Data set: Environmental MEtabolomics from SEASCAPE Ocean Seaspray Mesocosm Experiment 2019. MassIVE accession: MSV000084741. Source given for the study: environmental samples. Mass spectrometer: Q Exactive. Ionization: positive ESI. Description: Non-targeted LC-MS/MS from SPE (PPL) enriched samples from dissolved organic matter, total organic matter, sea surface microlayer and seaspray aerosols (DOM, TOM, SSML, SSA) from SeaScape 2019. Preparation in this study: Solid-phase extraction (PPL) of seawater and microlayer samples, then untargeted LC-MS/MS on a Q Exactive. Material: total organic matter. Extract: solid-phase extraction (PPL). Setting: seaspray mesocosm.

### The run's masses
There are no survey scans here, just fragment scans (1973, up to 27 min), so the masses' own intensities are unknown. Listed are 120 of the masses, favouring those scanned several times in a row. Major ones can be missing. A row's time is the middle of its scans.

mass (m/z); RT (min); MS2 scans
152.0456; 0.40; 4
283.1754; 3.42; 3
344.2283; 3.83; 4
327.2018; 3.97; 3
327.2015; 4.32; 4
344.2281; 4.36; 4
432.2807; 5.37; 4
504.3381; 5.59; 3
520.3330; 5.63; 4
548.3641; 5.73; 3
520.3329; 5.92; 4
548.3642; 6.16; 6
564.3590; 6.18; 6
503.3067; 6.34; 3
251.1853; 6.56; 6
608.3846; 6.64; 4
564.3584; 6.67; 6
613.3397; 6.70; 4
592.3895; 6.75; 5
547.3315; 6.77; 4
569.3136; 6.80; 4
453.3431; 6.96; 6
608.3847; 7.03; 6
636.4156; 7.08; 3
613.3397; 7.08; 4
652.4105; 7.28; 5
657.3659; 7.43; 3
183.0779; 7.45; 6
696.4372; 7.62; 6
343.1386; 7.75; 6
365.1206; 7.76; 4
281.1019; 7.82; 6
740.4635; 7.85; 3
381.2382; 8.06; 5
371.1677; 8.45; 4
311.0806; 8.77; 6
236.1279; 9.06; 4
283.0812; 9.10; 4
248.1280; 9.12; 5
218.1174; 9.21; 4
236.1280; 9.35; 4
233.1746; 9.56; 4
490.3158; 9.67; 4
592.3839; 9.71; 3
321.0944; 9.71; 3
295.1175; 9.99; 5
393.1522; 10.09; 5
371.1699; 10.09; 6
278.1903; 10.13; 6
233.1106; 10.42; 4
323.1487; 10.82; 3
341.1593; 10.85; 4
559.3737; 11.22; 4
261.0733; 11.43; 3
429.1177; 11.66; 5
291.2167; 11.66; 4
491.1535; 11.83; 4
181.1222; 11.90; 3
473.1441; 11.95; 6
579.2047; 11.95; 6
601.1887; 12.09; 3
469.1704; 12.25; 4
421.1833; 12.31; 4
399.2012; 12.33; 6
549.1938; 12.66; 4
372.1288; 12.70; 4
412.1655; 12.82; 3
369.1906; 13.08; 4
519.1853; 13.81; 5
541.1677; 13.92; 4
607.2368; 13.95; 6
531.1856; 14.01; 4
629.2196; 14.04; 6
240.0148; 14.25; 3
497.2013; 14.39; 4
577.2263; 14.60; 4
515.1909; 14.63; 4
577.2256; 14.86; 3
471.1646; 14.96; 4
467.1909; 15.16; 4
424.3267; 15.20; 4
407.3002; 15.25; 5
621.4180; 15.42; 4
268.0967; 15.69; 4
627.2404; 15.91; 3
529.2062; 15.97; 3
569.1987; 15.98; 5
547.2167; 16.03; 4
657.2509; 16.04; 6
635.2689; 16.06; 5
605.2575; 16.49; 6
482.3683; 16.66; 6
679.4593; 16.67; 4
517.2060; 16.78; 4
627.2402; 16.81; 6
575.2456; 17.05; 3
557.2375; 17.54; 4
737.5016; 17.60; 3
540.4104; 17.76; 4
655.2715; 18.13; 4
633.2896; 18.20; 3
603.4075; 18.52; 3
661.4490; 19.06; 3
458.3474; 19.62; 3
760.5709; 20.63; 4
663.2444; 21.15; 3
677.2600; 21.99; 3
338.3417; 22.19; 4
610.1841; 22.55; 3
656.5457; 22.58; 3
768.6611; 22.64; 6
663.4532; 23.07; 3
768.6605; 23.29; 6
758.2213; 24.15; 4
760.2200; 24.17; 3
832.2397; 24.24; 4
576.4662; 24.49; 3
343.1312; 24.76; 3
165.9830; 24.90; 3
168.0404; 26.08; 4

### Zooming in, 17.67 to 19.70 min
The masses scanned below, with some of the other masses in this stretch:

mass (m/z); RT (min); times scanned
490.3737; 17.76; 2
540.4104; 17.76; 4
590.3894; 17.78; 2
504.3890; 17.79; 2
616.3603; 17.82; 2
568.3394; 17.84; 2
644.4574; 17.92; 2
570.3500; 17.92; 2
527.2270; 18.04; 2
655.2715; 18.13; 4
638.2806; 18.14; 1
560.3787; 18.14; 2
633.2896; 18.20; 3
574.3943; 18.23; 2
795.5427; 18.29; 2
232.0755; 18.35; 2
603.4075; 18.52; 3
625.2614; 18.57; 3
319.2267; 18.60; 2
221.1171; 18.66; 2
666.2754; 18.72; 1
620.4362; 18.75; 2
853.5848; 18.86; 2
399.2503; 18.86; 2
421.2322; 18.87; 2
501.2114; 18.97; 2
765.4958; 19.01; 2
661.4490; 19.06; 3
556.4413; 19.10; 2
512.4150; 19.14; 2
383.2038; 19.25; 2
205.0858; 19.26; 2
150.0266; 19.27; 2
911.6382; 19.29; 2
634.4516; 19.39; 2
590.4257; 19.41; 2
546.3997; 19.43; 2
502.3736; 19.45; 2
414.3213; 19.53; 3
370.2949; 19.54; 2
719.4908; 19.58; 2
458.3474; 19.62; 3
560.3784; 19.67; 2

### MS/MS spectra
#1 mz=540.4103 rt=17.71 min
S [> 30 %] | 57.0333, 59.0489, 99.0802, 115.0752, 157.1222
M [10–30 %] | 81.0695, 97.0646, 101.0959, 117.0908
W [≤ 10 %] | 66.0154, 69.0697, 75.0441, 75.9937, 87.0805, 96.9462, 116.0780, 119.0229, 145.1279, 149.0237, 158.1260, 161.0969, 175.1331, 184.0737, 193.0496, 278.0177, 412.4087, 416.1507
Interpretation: C27H58NO9+; most likely C27H54O9 as [M+NH4]+. No structure assigned.
Peak formulas, by exact mass:
  157.1222 C9H17O2+
  149.0237 C8H5O3+
  117.0908 C6H13O2+
  115.0752 C6H11O2+
  101.0959 C6H13O+
  99.0802 C6H11O+
  97.0646 C6H9O+
  81.0695 C6H9+
  69.0697 C5H9+
  59.0489 C3H7O+
  57.0333 C3H5O+
Ranked candidates for C27H54O9 [M+NH4]+:
  19% C=CCOCC(C)OCC(C)OCC(C)OCC(C)OCC(C)OCC(C)OCC(C)OCC(C)O (in silico)
  3% C=CCOC(C)COC(C)COC(C)COC(C)COC(C)COC(C)COC(C)COC(C)CO (in silico)
  78% something else

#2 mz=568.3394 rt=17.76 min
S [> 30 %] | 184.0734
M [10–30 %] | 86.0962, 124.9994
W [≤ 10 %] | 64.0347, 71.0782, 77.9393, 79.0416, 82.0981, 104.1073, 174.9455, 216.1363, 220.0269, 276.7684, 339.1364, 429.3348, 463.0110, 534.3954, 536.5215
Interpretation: Lipid: LPC 22:6 (C30H50NO7P, [M+H]+).
Peak formulas, by exact mass:
  184.0734 C5H15NO4P+
  124.9994 C2H6O4P+
  104.1073 C5H14NO+
  86.0962 C5H12N+

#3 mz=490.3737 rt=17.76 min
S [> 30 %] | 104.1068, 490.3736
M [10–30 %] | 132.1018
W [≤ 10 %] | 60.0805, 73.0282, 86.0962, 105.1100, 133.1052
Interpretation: Ion formula C26H52NO7+; adduct and structure open.
Peak formulas, by exact mass:
  490.3736 precursor
  132.1018 C6H14NO2+
  104.1068 C5H14NO+

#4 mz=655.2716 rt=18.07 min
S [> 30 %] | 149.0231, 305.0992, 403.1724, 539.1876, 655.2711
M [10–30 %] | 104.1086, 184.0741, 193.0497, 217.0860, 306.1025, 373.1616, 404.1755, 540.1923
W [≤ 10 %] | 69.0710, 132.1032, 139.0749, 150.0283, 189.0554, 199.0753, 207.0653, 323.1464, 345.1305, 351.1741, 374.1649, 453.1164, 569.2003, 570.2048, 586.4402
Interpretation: C33H44NaO12+; most likely C33H44O12 as [M+Na]+. No structure assigned.
Peak formulas, by exact mass:
  655.2711 precursor
  539.1876 C27H32NaO10+
  403.1724 C20H28NaO7+
  373.1616 C19H26NaO6+
  305.0992 C14H18NaO6+
  217.0860 C13H13O3+
  193.0497 C10H9O4+
  149.0231 C8H5O3+

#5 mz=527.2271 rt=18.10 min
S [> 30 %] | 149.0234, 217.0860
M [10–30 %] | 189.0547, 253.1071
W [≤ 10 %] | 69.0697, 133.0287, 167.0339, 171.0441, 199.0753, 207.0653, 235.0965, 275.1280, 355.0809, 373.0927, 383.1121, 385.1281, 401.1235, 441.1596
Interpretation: Tentative composition C29H35O9+.
Peak formulas, by exact mass:
  401.1235 C21H21O8+
  383.1121 C21H19O7+
  253.1071 C13H17O5+
  235.0965 C13H15O4+
  217.0860 C13H13O3+
  207.0653 C11H11O4+
  189.0547 C11H9O3+
  149.0234 C8H5O3+
  69.0697 C5H9+

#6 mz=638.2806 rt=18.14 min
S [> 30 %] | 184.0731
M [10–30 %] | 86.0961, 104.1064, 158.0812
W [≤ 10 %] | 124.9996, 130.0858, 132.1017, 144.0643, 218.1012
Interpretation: Small ions: 158.0812 C7H12NO3+, 130.0858 C6H12NO2+, 104.1064 C5H14NO+, 86.0961 C5H12N+.

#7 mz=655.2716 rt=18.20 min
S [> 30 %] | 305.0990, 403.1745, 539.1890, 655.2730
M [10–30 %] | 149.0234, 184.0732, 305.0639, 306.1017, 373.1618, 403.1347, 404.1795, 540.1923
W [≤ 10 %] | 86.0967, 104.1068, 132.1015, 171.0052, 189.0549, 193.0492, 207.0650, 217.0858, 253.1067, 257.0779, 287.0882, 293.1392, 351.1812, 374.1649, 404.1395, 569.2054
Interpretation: C33H44NaO12+; most likely C33H44O12 as [M+Na]+. No structure assigned.
Peak formulas, by exact mass:
  655.2730 precursor
  539.1890 C27H32NaO10+
  403.1745 C22H27O7+
  373.1618 C19H26NaO6+
  351.1812 C19H27O6+
  305.0990 C14H18NaO6+
  305.0639 C13H14NaO7+
  217.0858 C13H13O3+
  207.0650 C11H11O4+
  189.0549 C11H9O3+
  149.0234 C8H5O3+

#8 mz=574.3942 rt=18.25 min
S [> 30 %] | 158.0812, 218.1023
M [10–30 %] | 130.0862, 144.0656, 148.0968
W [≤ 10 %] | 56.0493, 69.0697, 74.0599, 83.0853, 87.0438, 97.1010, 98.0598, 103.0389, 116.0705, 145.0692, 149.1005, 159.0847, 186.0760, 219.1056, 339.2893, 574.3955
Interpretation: Ranked ion formulas (unconfirmed): C30H56NO9+ 0.74. Under C30H56NO9+: assigned product ions: 218.1023 C9H16NO5+, 158.0812 C7H12NO3+.

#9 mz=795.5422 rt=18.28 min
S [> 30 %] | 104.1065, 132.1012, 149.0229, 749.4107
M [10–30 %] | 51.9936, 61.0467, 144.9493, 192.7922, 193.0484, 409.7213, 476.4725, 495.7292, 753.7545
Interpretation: Tentative composition C39H80NaO14+. Another ion of the same compound would help confirm this.

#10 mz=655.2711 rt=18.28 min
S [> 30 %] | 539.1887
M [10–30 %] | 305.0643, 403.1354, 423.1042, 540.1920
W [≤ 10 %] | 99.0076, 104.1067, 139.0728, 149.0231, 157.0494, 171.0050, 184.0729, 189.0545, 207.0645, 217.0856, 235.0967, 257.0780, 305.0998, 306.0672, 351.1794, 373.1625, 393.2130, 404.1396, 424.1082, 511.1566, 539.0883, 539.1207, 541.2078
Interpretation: C33H44NaO12+; most likely C33H44O12 as [M+Na]+. No structure assigned. A better scan would help confirm this.
Peak formulas, by exact mass:
  539.1887 C27H32NaO10+
  423.1042 C21H20NaO8+
  403.1354 C19H24NaO8+
  373.1625 C19H26NaO6+
  351.1794 C19H27O6+
  305.0998 C14H18NaO6+
  207.0645 C11H11O4+
  149.0231 C8H5O3+

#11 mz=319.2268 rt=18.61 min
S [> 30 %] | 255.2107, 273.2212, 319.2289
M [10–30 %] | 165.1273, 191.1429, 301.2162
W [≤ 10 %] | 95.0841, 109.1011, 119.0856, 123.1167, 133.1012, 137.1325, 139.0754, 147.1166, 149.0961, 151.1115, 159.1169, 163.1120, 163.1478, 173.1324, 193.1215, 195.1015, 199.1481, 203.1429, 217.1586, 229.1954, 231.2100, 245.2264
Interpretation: [M+H]+ of C20H30O3. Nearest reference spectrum Steviol, C=C1CC23CCC4C(C)(C(=O)O)CCCC4(C)C2CCC1(O)C3; the fit is partial, so an isomer is as likely.
Peak formulas, by exact mass:
  319.2289 precursor
  301.2162 C20H29O2+ (H2O lost)
  273.2212 C19H29O+ (CH2O2 lost)
  255.2107 C19H27+ (CH2O2 + H2O lost)
  231.2100 C17H27+ (C3H4O3 lost)
  229.1954 C17H25+ (C3H6O3 lost)
  203.1429 C14H19O+
  199.1481 C15H19+
  193.1215 C12H17O2+
  191.1429 C13H19O+
  173.1324 C13H17+
  165.1273 C11H17O+
  163.1120 C11H15O+
  159.1169 C12H15+
  147.1166 C11H15+
  133.1012 C10H13+
  123.1167 C9H15+
  119.0856 C9H11+
  109.1011 C8H13+

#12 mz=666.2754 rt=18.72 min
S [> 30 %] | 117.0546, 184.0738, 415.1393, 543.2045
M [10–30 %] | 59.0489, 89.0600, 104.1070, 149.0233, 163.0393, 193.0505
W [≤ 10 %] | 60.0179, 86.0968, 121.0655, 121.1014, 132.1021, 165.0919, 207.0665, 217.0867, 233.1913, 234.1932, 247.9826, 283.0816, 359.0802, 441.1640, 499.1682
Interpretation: Small ions: 117.0546 C5H9O3+, 104.1070 C5H14NO+, 89.0600 C4H9O2+, 86.0968 C5H12N+, 59.0489 C3H7O+.

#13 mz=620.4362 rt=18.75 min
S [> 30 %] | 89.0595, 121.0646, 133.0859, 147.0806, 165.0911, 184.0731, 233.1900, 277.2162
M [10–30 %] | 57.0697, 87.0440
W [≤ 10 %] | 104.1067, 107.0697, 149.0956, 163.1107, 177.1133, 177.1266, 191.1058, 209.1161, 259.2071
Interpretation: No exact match. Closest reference: Nonoxynol-9, CCCCCCCCCc1ccc(OCCOCCOCCOCCOCCOCCOCCOCCOCCO)cc1 ([M+NH4]+ 634.4525), shifted by -14.0157 (-CH2). 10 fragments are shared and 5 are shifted. Ion C32H62NO10+, neutral C32H58O10. The link is tentative.
Peak formulas, by exact mass:
  277.2162 C18H29O2+
  233.1900 C16H25O+
  191.1058 C12H15O2+
  165.0911 C10H13O2+
  163.1107 C11H15O+
  149.0956 C10H13O+
  147.0806 C10H11O+
  133.0859 C6H13O3+
  121.0646 C8H9O+
  107.0697 C4H11O3+
  89.0595 C4H9O2+
  87.0440 C4H7O2+
  57.0697 C4H9+

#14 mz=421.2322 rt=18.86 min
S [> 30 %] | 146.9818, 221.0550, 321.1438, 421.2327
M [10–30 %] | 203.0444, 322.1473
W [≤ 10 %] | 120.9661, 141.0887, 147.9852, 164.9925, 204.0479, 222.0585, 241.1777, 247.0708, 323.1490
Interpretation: C18H39NaO7P+; most likely C18H39O7P as [M+Na]+. No structure assigned. Class: Organic phosphoric acids and derivatives.
Peak formulas, by exact mass:
  421.2327 precursor
  321.1438 C12H27NaO6P+
  221.0550 C6H15NaO5P+
  203.0444 C6H13NaO4P+
  146.9818 C2H5NaO4P+
  141.0887 C6H14NaO2+
Ranked candidates for C18H39O7P [M+Na]+:
  17% Tri(butoxyethyl)phosphate, CCCCOCCOP(=O)(OCCOCCCC)OCCOCCCC
  83% something else

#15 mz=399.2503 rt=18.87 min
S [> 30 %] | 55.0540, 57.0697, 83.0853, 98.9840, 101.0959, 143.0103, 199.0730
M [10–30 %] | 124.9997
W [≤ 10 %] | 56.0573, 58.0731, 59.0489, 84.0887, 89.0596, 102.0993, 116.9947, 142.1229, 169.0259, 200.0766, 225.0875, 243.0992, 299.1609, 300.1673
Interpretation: Appears at about the same time as scan 14, and together they fit one molecule, C18H39O7P, as [M+Na]+ there and [M+H]+ here. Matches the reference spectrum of Tri(butoxyethyl)phosphate. Formula C18H39O7P, ion [M+H]+, structure CCCCOCCOP(=O)(OCCOCCCC)OCCOCCCC.
Peak formulas, by exact mass:
  299.1609 C12H28O6P+
  243.0992 C8H20O6P+
  199.0730 C6H16O5P+
  143.0103 C2H8O5P+
  124.9997 C2H6O4P+
  101.0959 C6H13O+
  98.9840 H4O4P+
  89.0596 C4H9O2+
  83.0853 C6H11+
  59.0489 C3H7O+
  57.0697 C4H9+
  55.0540 C4H7+

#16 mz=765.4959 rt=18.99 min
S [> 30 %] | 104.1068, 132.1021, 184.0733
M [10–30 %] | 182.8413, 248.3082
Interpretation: Small ions: 132.1021 C6H14NO2+, 104.1068 C5H14NO+.

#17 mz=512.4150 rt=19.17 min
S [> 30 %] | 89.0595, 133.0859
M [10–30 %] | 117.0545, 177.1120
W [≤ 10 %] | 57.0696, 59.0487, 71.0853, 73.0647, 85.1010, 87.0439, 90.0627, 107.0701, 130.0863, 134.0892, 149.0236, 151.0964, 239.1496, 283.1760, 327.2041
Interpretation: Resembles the [M+NH4]+ spectrum of Polidocanol (CCCCCCCCCCCCOCCOCCOCCOCCOCCOCCOCCOCCOCCO, m/z 600.4681); the precursor differs by -C4H8O2. 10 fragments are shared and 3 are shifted. Likely C26H54O8, observed as [M+NH4]+. Treat the relationship as a lead only.
Peak formulas, by exact mass:
  283.1760 C12H27O7+
  239.1496 C10H23O6+
  177.1120 C8H17O4+
  151.0964 C6H15O4+
  133.0859 C6H13O3+
  107.0701 C4H11O3+
  89.0595 C4H9O2+
  87.0439 C4H7O2+
  85.1010 C6H13+
  73.0647 C4H9O+
  71.0853 C5H11+
  57.0696 C4H9+

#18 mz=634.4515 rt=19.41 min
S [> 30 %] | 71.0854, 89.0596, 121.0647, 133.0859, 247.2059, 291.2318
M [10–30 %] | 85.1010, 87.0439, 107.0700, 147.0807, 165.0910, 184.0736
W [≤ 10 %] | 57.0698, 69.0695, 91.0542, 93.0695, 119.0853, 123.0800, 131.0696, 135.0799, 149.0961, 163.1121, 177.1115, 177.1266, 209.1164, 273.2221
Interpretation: [M+NH4]+, C33H60O10, C(COCCO)OCCOCCOCCOCCOCCOCCOCCOc1ccc(CCCCCCCCC)cc1, Nonoxynol-9 [level 2]. (Phenol ethers).
Peak formulas, by exact mass:
  291.2318 C19H31O2+ (*CCOCCOc1ccc(CCCCCCCCC)cc1)
  273.2221 C19H29O+
  247.2059 C17H27O+ (*CCOc1ccc(CCCCCCCCC)cc1)
  209.1164 C12H17O3+
  177.1115 C8H17O4+ (*CCOCCOCCOCCO)
  165.0910 C10H13O2+
  163.1121 C11H15O+
  149.0961 C10H13O+
  147.0807 C10H11O+
  135.0799 C9H11O+
  133.0859 C6H13O3+ (*CCOCCOCCO)
  131.0696 C6H11O3+
  121.0647 C8H9O+
  119.0853 C9H11+
  107.0700 C4H11O3+ (*OCCOCCO)
  93.0695 C7H9+
  91.0542 C7H7+ benzyl/tropylium
  89.0596 C4H9O2+ (*CCOCCO)
  87.0439 C4H7O2+
  85.1010 C6H13+ (*CCCCCC)
  71.0854 C5H11+ (*CCCCC)
  57.0698 C4H9+ (*CCCC)

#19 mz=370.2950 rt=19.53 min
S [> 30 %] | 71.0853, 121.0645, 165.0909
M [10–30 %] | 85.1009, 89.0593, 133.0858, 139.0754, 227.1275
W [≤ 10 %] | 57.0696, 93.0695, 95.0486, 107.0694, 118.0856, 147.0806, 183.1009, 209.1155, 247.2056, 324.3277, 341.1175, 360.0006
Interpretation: C21H40NO4+; most likely C21H36O4 as [M+NH4]+. No structure assigned. Class: Phenol ethers.
Peak formulas, by exact mass:
  227.1275 C12H19O4+
  165.0909 C10H13O2+
  147.0806 C10H11O+
  139.0754 C8H11O2+
  121.0645 C8H9O+
  93.0695 C7H9+
  85.1009 C6H13+
  71.0853 C5H11+
  57.0696 C4H9+
Ranked candidates for C21H36O4 [M+NH4]+:
  29% CCCCCCC(C)(C)c1ccc(OCCOCCOCCO)cc1
  71% something else

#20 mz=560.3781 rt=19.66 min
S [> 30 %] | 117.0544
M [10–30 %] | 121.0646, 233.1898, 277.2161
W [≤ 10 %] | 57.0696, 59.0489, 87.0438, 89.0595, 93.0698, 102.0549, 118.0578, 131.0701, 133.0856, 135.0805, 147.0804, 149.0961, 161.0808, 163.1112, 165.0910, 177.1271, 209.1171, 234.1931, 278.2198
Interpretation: C29H54NO9+; most likely C29H50O9 as [M+NH4]+. No structure assigned. Class: Benzene and substituted derivatives.
Peak formulas, by exact mass:
  277.2161 C18H29O2+
  233.1898 C16H25O+
  165.0910 C10H13O2+
  161.0808 C7H13O4+
  147.0804 C10H11O+
  121.0646 C8H9O+
  117.0544 C5H9O3+
  87.0438 C4H7O2+
  59.0489 C3H7O+
  57.0696 C4H9+
Ranked candidates for C29H50O9 [M+NH4]+:
  22% COC(=O)COCCOCCOCCOCCOCCOCCOc1ccc(C(C)(C)CC(C)(C)C)cc1 (in silico)
  4% CCCCCCCCc1ccc(OCCOCCOCCOCCOCCOCCOCC(=O)OC)cc1
  74% something else

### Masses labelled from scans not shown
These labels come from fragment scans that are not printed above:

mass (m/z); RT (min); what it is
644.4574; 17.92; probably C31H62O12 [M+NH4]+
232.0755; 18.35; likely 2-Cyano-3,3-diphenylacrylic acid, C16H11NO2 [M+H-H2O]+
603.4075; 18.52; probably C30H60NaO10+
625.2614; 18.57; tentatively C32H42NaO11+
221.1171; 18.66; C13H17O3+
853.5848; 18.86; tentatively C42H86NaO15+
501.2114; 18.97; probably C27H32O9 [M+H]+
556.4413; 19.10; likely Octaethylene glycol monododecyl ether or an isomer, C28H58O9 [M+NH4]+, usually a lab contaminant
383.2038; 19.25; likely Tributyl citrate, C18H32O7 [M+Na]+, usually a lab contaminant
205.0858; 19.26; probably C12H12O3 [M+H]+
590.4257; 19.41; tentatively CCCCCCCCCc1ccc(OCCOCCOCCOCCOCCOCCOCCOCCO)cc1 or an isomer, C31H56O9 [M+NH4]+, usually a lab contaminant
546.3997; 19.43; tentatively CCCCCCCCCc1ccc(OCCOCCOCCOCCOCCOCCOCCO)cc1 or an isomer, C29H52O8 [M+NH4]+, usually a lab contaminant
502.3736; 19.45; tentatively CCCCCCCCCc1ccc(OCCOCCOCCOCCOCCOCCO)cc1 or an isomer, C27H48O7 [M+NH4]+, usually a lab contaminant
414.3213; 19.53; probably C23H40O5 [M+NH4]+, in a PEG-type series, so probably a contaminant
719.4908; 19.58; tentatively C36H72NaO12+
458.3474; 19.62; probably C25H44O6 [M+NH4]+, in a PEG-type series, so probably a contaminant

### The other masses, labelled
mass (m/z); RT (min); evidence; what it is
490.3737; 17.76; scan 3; C26H52NO7+
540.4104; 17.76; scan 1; probably C27H54O9 [M+NH4]+
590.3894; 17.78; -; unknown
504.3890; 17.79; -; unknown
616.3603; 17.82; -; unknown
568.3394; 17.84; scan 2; LPC 22:6, C30H50NO7P [M+H]+
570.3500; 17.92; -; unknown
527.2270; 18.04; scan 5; tentatively C29H35O9+
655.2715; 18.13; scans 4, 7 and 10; probably C33H44O12 [M+Na]+
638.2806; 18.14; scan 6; unknown
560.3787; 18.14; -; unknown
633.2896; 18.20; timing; probably [M+H]+ of the molecule that gives 655.2715 (C33H44O12)
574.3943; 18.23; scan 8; unknown
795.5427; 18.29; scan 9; tentatively C39H80NaO14+
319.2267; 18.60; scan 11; tentatively Steviol or an isomer, C20H30O3 [M+H]+
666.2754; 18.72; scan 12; unknown
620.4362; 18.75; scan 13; probably C32H58O10 [M+NH4]+
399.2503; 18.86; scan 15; putatively Tri(butoxyethyl)phosphate, C18H39O7P [M+H]+, usually a lab contaminant
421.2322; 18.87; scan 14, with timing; probably [M+Na]+ of the molecule that gives 399.2503 (putatively Tri(butoxyethyl)phosphate), usually a lab contaminant
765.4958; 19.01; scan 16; unknown
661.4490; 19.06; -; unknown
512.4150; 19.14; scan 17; probably C26H54O8 [M+NH4]+, in a PEG-type series, so probably a contaminant
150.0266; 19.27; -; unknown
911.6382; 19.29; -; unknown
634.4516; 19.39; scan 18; putatively Nonoxynol-9, C33H60O10 [M+NH4]+, usually a lab contaminant
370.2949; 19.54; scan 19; probably C21H36O4 [M+NH4]+, in a PEG-type series, so probably a contaminant
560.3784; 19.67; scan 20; probably C29H50O9 [M+NH4]+

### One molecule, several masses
- At 18.13 min, 2 masses probably come from one molecule, C33H44O12: 655.2715 [M+Na]+ and 633.2896 [M+H]+.
- At 18.86 min, 2 masses probably come from one molecule, putatively Tri(butoxyethyl)phosphate (C18H39O7P), usually a lab contaminant: 399.2503 [M+H]+ and 421.2322 [M+Na]+.